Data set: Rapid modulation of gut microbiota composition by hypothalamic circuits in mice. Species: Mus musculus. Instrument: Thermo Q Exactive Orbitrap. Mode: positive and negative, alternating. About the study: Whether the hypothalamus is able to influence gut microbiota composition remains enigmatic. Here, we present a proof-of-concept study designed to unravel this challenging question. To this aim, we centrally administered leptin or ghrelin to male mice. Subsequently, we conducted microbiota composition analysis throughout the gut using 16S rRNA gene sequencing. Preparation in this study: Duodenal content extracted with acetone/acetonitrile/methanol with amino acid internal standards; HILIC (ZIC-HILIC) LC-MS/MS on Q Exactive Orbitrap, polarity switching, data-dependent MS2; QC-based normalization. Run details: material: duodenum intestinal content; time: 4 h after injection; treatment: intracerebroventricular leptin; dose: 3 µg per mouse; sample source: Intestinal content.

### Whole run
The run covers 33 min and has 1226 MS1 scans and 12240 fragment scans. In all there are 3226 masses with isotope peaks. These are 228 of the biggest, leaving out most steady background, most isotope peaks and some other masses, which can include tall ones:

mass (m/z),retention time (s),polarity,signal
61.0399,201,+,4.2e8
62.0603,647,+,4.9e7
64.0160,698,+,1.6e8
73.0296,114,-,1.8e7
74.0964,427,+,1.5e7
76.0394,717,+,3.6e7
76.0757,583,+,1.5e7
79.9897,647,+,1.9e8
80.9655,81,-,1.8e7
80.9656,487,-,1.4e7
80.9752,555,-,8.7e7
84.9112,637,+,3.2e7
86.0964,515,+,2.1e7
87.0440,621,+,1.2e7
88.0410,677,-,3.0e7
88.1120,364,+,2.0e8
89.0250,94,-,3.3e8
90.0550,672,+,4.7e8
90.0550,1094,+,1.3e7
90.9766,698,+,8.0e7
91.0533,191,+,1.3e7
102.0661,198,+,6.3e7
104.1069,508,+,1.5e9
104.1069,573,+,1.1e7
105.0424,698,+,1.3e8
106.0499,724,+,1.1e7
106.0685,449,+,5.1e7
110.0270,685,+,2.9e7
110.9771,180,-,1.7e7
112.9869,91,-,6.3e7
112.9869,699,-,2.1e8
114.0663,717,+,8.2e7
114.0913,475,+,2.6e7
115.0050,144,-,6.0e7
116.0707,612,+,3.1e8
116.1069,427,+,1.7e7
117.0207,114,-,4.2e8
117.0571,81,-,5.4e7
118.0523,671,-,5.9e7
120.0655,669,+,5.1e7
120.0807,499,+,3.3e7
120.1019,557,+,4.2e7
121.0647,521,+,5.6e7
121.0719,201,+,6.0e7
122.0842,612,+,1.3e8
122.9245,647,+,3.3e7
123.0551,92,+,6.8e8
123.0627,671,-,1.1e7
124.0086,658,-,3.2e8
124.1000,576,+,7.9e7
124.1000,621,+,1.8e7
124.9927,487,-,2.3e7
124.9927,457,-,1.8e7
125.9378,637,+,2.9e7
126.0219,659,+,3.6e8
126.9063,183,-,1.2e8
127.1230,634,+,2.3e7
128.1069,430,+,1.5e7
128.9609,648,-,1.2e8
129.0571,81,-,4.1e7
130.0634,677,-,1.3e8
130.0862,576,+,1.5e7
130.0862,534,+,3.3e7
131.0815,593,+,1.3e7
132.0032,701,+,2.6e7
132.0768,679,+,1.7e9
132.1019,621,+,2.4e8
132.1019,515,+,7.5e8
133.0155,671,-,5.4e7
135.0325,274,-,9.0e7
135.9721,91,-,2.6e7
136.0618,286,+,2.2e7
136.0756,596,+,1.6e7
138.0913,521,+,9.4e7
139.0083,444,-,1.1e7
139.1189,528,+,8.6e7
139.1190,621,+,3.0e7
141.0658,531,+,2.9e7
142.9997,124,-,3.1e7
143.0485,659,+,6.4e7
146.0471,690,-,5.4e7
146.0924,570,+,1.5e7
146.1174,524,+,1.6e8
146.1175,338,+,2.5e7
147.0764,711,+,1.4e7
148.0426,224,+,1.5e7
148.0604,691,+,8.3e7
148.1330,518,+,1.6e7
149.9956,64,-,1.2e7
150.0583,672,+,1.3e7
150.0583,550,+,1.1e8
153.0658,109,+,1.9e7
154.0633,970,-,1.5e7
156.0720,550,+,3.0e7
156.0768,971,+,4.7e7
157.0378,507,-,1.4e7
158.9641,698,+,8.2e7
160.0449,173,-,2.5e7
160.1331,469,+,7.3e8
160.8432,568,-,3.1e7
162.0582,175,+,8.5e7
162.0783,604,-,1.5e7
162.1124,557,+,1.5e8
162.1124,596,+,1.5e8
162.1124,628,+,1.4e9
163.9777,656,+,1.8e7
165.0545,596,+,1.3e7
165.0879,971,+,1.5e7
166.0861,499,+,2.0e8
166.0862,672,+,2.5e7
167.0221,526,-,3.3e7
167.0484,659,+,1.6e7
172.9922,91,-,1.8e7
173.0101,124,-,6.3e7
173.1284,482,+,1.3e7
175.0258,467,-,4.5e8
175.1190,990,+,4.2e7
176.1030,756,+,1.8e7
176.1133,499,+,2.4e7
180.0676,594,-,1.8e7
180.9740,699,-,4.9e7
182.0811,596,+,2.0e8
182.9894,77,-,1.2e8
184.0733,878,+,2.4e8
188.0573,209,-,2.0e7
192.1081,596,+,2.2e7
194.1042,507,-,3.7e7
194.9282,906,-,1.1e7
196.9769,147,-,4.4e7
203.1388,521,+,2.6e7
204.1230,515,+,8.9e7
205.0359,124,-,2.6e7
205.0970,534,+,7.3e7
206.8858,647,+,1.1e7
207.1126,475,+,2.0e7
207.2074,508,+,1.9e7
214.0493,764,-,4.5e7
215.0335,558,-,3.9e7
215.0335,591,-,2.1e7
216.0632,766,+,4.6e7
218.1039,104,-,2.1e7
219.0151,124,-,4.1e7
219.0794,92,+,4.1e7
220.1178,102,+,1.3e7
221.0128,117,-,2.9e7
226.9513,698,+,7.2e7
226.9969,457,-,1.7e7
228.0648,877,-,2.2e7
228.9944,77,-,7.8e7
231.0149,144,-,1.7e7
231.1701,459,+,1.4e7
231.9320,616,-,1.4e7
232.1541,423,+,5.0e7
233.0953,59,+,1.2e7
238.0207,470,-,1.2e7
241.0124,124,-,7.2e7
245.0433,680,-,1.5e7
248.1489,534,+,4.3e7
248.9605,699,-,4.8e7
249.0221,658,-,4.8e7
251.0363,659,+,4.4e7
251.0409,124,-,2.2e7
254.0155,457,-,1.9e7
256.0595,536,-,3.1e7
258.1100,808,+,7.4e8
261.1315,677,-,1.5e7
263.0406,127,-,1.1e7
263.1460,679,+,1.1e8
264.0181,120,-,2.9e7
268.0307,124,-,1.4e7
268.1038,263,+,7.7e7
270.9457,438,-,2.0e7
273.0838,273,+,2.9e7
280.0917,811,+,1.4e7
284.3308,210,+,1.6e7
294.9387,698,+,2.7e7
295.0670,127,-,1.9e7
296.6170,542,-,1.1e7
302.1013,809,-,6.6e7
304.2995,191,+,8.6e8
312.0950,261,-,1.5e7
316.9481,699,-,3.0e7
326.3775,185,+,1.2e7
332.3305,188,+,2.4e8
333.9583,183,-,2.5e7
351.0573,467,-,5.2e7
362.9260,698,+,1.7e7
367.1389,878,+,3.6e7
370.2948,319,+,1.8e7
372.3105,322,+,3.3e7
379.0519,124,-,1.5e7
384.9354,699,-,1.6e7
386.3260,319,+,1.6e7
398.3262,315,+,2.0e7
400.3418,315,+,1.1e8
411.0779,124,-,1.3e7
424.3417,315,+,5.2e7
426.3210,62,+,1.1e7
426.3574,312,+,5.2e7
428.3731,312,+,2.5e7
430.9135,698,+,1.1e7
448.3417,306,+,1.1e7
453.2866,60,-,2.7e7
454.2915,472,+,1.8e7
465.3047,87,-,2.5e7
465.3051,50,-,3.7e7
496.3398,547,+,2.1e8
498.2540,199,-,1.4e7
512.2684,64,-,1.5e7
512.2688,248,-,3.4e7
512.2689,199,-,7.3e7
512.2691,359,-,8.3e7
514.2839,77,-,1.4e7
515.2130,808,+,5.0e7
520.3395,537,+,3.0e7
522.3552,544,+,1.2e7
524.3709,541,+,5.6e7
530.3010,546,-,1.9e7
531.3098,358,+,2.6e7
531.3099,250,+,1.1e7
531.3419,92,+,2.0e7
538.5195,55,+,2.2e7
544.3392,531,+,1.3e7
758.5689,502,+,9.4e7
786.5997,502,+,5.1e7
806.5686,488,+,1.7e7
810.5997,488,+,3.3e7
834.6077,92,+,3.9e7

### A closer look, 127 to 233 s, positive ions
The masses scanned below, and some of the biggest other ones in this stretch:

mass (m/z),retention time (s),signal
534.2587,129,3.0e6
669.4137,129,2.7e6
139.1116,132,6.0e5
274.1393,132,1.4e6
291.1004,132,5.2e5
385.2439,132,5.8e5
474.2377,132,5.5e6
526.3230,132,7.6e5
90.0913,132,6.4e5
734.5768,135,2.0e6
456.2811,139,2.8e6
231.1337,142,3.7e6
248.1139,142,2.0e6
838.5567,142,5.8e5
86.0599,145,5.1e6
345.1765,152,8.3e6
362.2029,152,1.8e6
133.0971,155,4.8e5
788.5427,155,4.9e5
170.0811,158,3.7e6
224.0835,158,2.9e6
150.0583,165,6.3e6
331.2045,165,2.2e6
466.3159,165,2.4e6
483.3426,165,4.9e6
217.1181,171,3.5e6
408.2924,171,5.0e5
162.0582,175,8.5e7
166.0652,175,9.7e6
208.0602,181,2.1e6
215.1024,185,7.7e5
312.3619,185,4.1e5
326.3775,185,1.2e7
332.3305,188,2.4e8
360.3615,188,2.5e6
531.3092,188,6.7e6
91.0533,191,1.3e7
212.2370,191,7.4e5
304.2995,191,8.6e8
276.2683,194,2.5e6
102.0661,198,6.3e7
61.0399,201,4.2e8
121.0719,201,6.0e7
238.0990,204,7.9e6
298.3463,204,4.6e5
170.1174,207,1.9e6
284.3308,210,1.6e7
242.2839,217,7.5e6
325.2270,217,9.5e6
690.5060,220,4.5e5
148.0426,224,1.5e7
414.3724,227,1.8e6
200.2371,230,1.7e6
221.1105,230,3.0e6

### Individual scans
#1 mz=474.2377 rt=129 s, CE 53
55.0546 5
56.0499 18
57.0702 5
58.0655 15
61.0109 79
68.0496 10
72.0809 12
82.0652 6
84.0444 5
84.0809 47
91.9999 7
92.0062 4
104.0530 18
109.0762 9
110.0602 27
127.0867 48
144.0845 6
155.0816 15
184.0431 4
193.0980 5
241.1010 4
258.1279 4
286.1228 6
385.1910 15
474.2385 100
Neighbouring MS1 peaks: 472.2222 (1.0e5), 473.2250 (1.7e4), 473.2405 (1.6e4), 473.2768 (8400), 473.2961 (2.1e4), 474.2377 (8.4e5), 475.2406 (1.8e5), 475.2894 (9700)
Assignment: Small ions: 155.0816 C7H11N2O2+, 127.0867 C6H11N2O+, 110.0602 C6H8NO+, 109.0762 C6H9N2+, 84.0809 C5H10N+, 84.0444 C4H6NO+, 82.0652 C5H8N+, 72.0809 C4H10N+, 68.0496 C4H6N+, 58.0655 C3H8N+, 57.0702 C4H9+, 56.0499 C3H6N+, 55.0546 C4H7+. Often a marker: 84.0809 (lysine or pipecolate immonium); isomers are possible. Candidate ion formulas, none certain: C20H36N5O6S+, score 0.34.

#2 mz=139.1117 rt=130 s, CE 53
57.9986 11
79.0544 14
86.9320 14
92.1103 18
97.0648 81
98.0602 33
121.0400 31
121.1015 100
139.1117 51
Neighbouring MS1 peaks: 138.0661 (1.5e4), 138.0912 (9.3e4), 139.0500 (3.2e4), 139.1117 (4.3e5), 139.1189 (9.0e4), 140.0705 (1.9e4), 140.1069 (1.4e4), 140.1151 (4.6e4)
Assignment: Likely formula C9H14O ([M+H]+, ion C9H15O+). Confidence 0.78.
Chance of each structure for C9H14O [M+H]+:
37% Isophorone, CC1=CC(=O)CC(C)(C)C1
63% other
Peak assignments:
79.0544 C6H7+ (loss of C3H8O)
97.0648 C6H9O+ (loss of C3H6)
121.1015 C9H13+ (loss of H2O)
139.1117 precursor

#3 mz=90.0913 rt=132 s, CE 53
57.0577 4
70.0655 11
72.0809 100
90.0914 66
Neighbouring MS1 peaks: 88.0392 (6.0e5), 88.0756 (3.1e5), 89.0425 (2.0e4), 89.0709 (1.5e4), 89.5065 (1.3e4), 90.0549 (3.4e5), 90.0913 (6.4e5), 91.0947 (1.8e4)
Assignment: [M+H]+ of C4H11NO, probably Dimethylethanolamine, CN(C)CCO. Confidence 0.77. Likely class: Organonitrogen compounds.
Chance of each structure for C4H11NO [M+H]+:
77% Dimethylethanolamine, CN(C)CCO
23% other
Peak assignments:
72.0809 C4H10N+ (loss of H2O)
90.0914 precursor

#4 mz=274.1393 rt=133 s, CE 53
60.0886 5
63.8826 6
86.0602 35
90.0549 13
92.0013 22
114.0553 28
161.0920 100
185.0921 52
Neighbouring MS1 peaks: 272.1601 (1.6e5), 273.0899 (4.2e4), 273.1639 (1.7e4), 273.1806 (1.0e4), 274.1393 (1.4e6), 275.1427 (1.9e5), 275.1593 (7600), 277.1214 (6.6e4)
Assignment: [M+H]+ of C11H19N3O5; probably CC(=O)NC(C)C(=O)NC(C)C(=O)NC(C)C(=O)O or a near isomer. Confidence 0.72.
Peak assignments:
86.0602 C4H8NO+
90.0549 C3H8NO2+
92.0013 C4N2O+•
114.0553 C5H8NO2+
161.0920 C6H13N2O3+
185.0921 C8H13N2O3+ (loss of C3H7NO2)

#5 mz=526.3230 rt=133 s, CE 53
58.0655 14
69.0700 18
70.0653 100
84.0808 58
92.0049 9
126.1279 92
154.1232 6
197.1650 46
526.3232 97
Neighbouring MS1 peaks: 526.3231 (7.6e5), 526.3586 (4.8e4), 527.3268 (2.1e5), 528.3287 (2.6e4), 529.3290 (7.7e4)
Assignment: Small ions: 154.1232 C9H16NO+, 126.1279 C8H16N+, 84.0808 C5H10N+, 70.0653 C4H8N+, 69.0700 C5H9+, 58.0655 C3H8N+. Often a marker: 84.0808 (lysine or pipecolate immonium), 70.0653 (proline immonium); isomers are possible.

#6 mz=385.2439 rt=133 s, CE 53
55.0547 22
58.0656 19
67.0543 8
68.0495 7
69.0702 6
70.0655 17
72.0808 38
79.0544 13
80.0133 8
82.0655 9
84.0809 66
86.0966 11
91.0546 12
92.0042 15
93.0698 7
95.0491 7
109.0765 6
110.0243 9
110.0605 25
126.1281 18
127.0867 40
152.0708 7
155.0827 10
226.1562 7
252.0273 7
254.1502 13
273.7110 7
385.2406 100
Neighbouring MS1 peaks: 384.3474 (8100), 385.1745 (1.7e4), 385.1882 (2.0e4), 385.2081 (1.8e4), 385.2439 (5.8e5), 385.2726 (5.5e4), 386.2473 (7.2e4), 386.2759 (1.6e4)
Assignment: Small ions: 152.0708 C8H10NO2+, 127.0867 C6H11N2O+, 126.1281 C8H16N+, 110.0605 C6H8NO+, 110.0243 C5H4NO2+, 109.0765 C6H9N2+, 95.0491 C6H7O+, 93.0698 C7H9+, 91.0546 C7H7+, 86.0966 C5H12N+, 84.0809 C5H10N+, 82.0655 C5H8N+, 80.0133 C4H2NO+, 79.0544 C6H7+, 72.0808 C4H10N+, 70.0655 C4H8N+, 69.0702 C5H9+, 68.0495 C4H6N+, 67.0543 C5H7+, 58.0656 C3H8N+, 55.0547 C4H7+. Often a marker: 91.0546 (benzyl or tropylium), 86.0966 (leucine or isoleucine immonium), 84.0809 (lysine or pipecolate immonium); isomers are possible. Candidate ion formulas, none certain: C18H33N4O5+, score 0.24.

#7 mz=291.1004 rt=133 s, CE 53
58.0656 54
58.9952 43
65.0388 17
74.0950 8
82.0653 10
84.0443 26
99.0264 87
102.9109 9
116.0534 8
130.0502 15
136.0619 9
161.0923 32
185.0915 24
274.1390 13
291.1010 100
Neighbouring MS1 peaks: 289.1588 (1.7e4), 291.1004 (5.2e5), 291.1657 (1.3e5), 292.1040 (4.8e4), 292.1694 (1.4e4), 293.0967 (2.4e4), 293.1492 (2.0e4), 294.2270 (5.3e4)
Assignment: Tentative composition C11H19N2O5S+. Confidence 0.61.
Chance of each structure for C11H18N2O5S [M+H]+:
16% CC1(C)NC(C(=O)NC(CCC(=O)O)C(=O)O)CS1 (in silico)
84% other
Peak assignments:
58.0656 C3H8N+
58.9952 C2H3S+
65.0388 C5H5+
82.0653 C5H8N+
84.0443 C4H6NO+
99.0264 C5H7S+
116.0534 C5H10NS+
130.0502 C5H8NO3+
161.0923 C6H13N2O3+
185.0915 C8H13N2O3+
291.1010 precursor

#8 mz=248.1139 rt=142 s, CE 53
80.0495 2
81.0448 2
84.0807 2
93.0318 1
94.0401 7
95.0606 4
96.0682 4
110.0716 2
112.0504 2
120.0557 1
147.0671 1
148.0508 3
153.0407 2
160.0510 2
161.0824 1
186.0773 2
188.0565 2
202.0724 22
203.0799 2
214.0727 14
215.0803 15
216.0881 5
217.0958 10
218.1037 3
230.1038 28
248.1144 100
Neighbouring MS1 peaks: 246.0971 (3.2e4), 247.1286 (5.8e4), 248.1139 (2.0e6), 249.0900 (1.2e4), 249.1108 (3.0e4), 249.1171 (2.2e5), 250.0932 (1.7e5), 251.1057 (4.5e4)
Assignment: Tentative composition C11H14N5O2+. Confidence 0.57.
Chance of each structure for C11H13N5O2 [M+H]+:
15% CC(CO)c1cn2c3nc[nH]c3c(=O)n(C)c2n1 (in silico)
85% other
Peak assignments:
80.0495 C5H6N+
81.0448 C4H5N2+
84.0807 C5H10N+
94.0401 C4H4N3+
95.0606 C5H7N2+
110.0716 C5H8N3+
112.0504 C4H6N3O+
120.0557 C6H6N3+
147.0671 C7H7N4+
148.0508 C7H6N3O+
153.0407 C5H5N4O2+ (loss of C6H9N)
160.0510 C8H6N3O+ (loss of C3H8N2O)
161.0824 C8H9N4+ (loss of C3H5NO2)
186.0773 C9H8N5+ (loss of C2H6O2)
188.0565 C8H6N5O+ (loss of C3H8O)
202.0724 C9H8N5O+ (loss of C2H6O)
214.0727 C10H8N5O+
215.0803 C10H9N5O+•
216.0881 C10H10N5O+ (loss of CH4O)
217.0958 C10H11N5O+•
218.1037 C10H12N5O+ (loss of CH2O)
230.1038 C11H12N5O+ (loss of H2O)
248.1144 precursor

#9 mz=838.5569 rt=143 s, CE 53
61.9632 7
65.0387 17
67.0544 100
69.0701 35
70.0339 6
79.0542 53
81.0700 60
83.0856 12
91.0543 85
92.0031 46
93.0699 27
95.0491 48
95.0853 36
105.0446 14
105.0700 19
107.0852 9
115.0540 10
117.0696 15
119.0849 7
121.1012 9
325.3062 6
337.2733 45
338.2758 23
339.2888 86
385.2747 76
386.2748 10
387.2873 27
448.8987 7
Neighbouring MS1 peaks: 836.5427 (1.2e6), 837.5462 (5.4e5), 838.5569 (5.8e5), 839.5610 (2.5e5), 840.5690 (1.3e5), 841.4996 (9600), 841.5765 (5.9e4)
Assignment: The ion is C46H81NO10P+. Confidence 0.98. Likely class: Glycerophospholipids.
Peak assignments:
65.0387 C5H5+
67.0544 C5H7+
69.0701 C5H9+
79.0542 C6H7+
81.0700 C6H9+
83.0856 C6H11+
91.0543 C7H7+
93.0699 C7H9+
95.0491 C6H7O+
95.0853 C7H11+
105.0700 C8H9+
107.0852 C8H11+
115.0540 C9H7+
117.0696 C9H9+
119.0849 C9H11+
121.1012 C9H13+
337.2733 C21H37O3+
339.2888 C21H39O3+
385.2747 C25H37O3+

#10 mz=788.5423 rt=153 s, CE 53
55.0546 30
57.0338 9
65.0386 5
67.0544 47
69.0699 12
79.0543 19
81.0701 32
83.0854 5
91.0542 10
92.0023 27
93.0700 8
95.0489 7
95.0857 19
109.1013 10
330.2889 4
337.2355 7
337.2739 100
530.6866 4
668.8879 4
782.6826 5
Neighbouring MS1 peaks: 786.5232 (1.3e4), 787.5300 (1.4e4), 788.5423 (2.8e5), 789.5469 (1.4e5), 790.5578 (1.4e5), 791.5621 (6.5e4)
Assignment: The ion is C42H79NO10P+. Confidence 0.99. Likely class: Glycerophospholipids.
Peak assignments:
55.0546 C4H7+
57.0338 C3H5O+
65.0386 C5H5+
67.0544 C5H7+
69.0699 C5H9+
79.0543 C6H7+
81.0701 C6H9+
83.0854 C6H11+
91.0542 C7H7+
93.0700 C7H9+
95.0489 C6H7O+
95.0857 C7H11+
109.1013 C8H13+
337.2739 C21H37O3+

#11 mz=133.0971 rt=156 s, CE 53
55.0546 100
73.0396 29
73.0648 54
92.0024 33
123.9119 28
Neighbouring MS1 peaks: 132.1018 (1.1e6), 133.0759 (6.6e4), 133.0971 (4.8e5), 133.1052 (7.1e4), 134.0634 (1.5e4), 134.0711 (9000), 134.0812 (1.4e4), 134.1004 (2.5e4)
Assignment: The ion is C5H13N2O2+. Confidence 0.99.
Peak assignments:
55.0546 C4H7+ (loss of CH6N2O2)
73.0396 C2H5N2O+ (loss of C3H8O)
73.0648 C4H9O+ (loss of CH4N2O)

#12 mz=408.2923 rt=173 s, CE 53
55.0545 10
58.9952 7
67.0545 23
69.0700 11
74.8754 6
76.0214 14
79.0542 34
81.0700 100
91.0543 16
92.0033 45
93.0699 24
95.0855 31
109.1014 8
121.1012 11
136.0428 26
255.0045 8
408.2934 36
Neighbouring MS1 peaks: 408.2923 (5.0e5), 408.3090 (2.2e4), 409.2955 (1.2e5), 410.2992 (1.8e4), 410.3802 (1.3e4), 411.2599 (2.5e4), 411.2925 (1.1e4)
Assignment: Likely formula C24H41NO2S ([M+H]+, ion C24H42NO2S+). Confidence 0.88.
Chance of each structure for C24H41NO2S [M+H]+:
35% COC(=O)C(N)CSCC=C(C)CCC=C(C)CCC=C(C)CCC=C(C)C
4% COC(=O)C(CS)NCC=C(C)CCC=C(C)CCC=C(C)CCC=C(C)C
3% COC(=O)C(N)CSC(C=C(C)CCC=C(C)C)CC=C(C)CCC=C(C)C
58% other
Peak assignments:
55.0545 C4H7+
58.9952 C2H3S+
67.0545 C5H7+
69.0700 C5H9+
76.0214 C2H6NS+
79.0542 C6H7+
81.0700 C6H9+
91.0543 C7H7+
93.0699 C7H9+
95.0855 C7H11+
109.1014 C8H13+
121.1012 C9H13+
136.0428 C4H10NO2S+
408.2934 precursor

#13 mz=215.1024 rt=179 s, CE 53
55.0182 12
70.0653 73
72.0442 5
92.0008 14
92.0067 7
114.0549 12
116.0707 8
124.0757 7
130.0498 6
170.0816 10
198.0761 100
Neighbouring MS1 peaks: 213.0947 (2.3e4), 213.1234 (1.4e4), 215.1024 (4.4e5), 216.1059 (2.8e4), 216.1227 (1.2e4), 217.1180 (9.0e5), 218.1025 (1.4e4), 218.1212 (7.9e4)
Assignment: The ion is C9H15N2O4+. Confidence 1.00. Likely class: Carboxylic acids and derivatives.
Peak assignments:
55.0182 C3H3O+
70.0653 C4H8N+
72.0442 C3H6NO+
92.0008 C4N2O+•
114.0549 C5H8NO2+
116.0707 C5H10NO2+ (loss of C4H5NO2)
124.0757 C7H10NO+ (loss of C2H5NO3)
130.0498 C5H8NO3+ (loss of C4H7NO)
170.0816 C8H12NO3+ (loss of CH3NO)
198.0761 C9H12NO4+ (loss of NH3)

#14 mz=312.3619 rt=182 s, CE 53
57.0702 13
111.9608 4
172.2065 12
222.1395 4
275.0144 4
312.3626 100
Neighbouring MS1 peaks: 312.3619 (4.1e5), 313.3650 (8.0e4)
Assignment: The ion is C21H46N+. Confidence 0.96. Likely class: Organonitrogen compounds.
Chance of each structure for C21H45N [M+H]+:
27% N-Methyldidecylamine, CCCCCCCCCCN(C)CCCCCCCCCC
73% other
Peak assignments:
57.0702 C4H9+
172.2065 C11H26N+
312.3626 precursor

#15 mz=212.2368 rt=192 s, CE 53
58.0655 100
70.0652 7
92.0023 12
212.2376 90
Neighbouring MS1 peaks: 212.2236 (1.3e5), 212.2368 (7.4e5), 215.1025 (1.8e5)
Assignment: The ion is C14H30N+. Confidence 0.97.
Peak assignments:
58.0655 C3H8N+
70.0652 C4H8N+
212.2376 precursor

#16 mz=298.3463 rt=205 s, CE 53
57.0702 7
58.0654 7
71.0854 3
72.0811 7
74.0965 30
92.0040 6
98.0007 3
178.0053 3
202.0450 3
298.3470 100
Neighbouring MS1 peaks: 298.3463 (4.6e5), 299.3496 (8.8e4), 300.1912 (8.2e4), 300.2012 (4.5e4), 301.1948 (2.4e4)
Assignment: The ion is C20H44N+. Confidence 1.00. Likely class: Organonitrogen compounds.
Peak assignments:
57.0702 C4H9+
58.0654 C3H8N+
71.0854 C5H11+
72.0811 C4H10N+
74.0965 C4H12N+
298.3470 precursor

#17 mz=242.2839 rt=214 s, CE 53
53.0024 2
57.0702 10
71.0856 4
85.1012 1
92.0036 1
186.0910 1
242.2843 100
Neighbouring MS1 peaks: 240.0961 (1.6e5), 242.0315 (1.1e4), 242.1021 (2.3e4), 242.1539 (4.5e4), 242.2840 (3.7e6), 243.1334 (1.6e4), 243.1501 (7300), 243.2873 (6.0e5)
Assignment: The ion is C16H36N+. Confidence 1.00. Likely class: Organonitrogen compounds.
Peak assignments:
57.0702 C4H9+
71.0856 C5H11+
85.1012 C6H13+
242.2843 precursor

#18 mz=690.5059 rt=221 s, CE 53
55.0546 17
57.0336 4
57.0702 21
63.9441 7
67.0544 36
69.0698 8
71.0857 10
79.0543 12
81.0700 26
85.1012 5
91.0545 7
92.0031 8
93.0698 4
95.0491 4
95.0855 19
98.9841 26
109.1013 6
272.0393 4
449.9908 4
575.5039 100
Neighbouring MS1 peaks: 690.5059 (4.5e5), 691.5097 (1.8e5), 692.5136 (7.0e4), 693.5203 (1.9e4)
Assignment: The ion is C37H73NO8P+. Confidence 0.97. Likely class: Glycerophospholipids.
Peak assignments:
55.0546 C4H7+
57.0336 C3H5O+
57.0702 C4H9+
67.0544 C5H7+
69.0698 C5H9+
71.0857 C5H11+
79.0543 C6H7+
81.0700 C6H9+
85.1012 C6H13+
91.0545 C7H7+
93.0698 C7H9+
95.0491 C6H7O+
95.0855 C7H11+
98.9841 H4O4P+
109.1013 C8H13+

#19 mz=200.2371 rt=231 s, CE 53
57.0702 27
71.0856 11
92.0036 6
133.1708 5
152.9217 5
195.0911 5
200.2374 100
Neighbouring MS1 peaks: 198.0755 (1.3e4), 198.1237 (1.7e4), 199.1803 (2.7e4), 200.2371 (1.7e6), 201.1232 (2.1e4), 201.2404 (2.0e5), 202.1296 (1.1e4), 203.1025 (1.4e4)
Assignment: The ion is C13H30N+. Confidence 1.00. Likely class: Organonitrogen compounds.
Peak assignments:
57.0702 C4H9+
71.0856 C5H11+
200.2374 precursor

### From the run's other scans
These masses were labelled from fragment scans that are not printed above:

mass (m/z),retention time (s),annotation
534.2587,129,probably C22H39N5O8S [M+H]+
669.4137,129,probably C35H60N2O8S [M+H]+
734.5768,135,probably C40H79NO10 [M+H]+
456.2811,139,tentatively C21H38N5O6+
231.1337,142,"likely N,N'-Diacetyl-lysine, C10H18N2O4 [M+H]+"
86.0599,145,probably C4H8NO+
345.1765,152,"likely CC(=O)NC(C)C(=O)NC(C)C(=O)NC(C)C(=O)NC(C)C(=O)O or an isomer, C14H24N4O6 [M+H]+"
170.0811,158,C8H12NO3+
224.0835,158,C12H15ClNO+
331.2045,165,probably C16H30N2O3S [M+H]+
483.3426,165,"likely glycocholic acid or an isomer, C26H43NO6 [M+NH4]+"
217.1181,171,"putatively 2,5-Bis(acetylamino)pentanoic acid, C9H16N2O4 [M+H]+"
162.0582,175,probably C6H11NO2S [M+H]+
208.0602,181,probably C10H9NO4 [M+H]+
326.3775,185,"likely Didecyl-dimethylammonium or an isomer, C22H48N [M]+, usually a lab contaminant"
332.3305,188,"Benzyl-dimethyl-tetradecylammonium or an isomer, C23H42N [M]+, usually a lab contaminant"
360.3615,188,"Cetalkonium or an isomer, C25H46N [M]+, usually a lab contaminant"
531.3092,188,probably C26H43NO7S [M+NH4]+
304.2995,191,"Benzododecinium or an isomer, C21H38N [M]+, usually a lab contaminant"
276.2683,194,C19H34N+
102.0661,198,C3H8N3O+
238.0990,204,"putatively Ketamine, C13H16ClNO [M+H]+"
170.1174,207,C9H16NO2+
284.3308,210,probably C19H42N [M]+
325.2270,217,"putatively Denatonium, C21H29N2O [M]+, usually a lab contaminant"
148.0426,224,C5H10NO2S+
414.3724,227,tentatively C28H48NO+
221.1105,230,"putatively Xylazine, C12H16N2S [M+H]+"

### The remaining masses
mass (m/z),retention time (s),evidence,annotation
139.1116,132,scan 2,probably C9H14O [M+H]+
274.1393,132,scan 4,"likely CC(=O)NC(C)C(=O)NC(C)C(=O)NC(C)C(=O)O or an isomer, C11H19N3O5 [M+H]+"
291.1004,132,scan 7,tentatively C11H19N2O5S+
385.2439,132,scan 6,not assigned
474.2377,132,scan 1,not assigned
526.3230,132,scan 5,not assigned
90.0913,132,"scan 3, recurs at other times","likely Dimethylethanolamine, C4H11NO [M+H]+ (perhaps background, or a peak's tail)"
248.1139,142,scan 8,tentatively C11H14N5O2+
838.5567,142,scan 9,C46H81NO10P+
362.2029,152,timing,probably [M+NH4]+ of the molecule that gives 345.1765 (C14H24N4O6)
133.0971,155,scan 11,C5H13N2O2+
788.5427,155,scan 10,C42H79NO10P+
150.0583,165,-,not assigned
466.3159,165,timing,probably [M+H]+ of the molecule that gives 483.3426 (likely glycocholic acid or an isomer)
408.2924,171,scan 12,probably C24H41NO2S [M+H]+
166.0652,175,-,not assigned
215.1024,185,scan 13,C9H15N2O4+
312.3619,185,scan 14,C21H46N+
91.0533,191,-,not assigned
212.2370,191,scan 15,C14H30N+
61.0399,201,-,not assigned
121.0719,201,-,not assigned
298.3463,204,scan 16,C20H44N+
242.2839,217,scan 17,C16H36N+
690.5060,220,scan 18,C37H73NO8P+
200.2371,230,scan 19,C13H30N+

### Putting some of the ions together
- At 152 s, 2 masses probably come from one molecule, likely CC(=O)NC(C)C(=O)NC(C)C(=O)NC(C)C(=O)NC(C)C(=O)O or an isomer (C14H24N4O6): 345.1765 [M+H]+ and 362.2029 [M+NH4]+.
- At 165 s, 2 masses probably come from one molecule, likely glycocholic acid or an isomer (C26H43NO6): 483.3426 [M+NH4]+ and 466.3159 [M+H]+.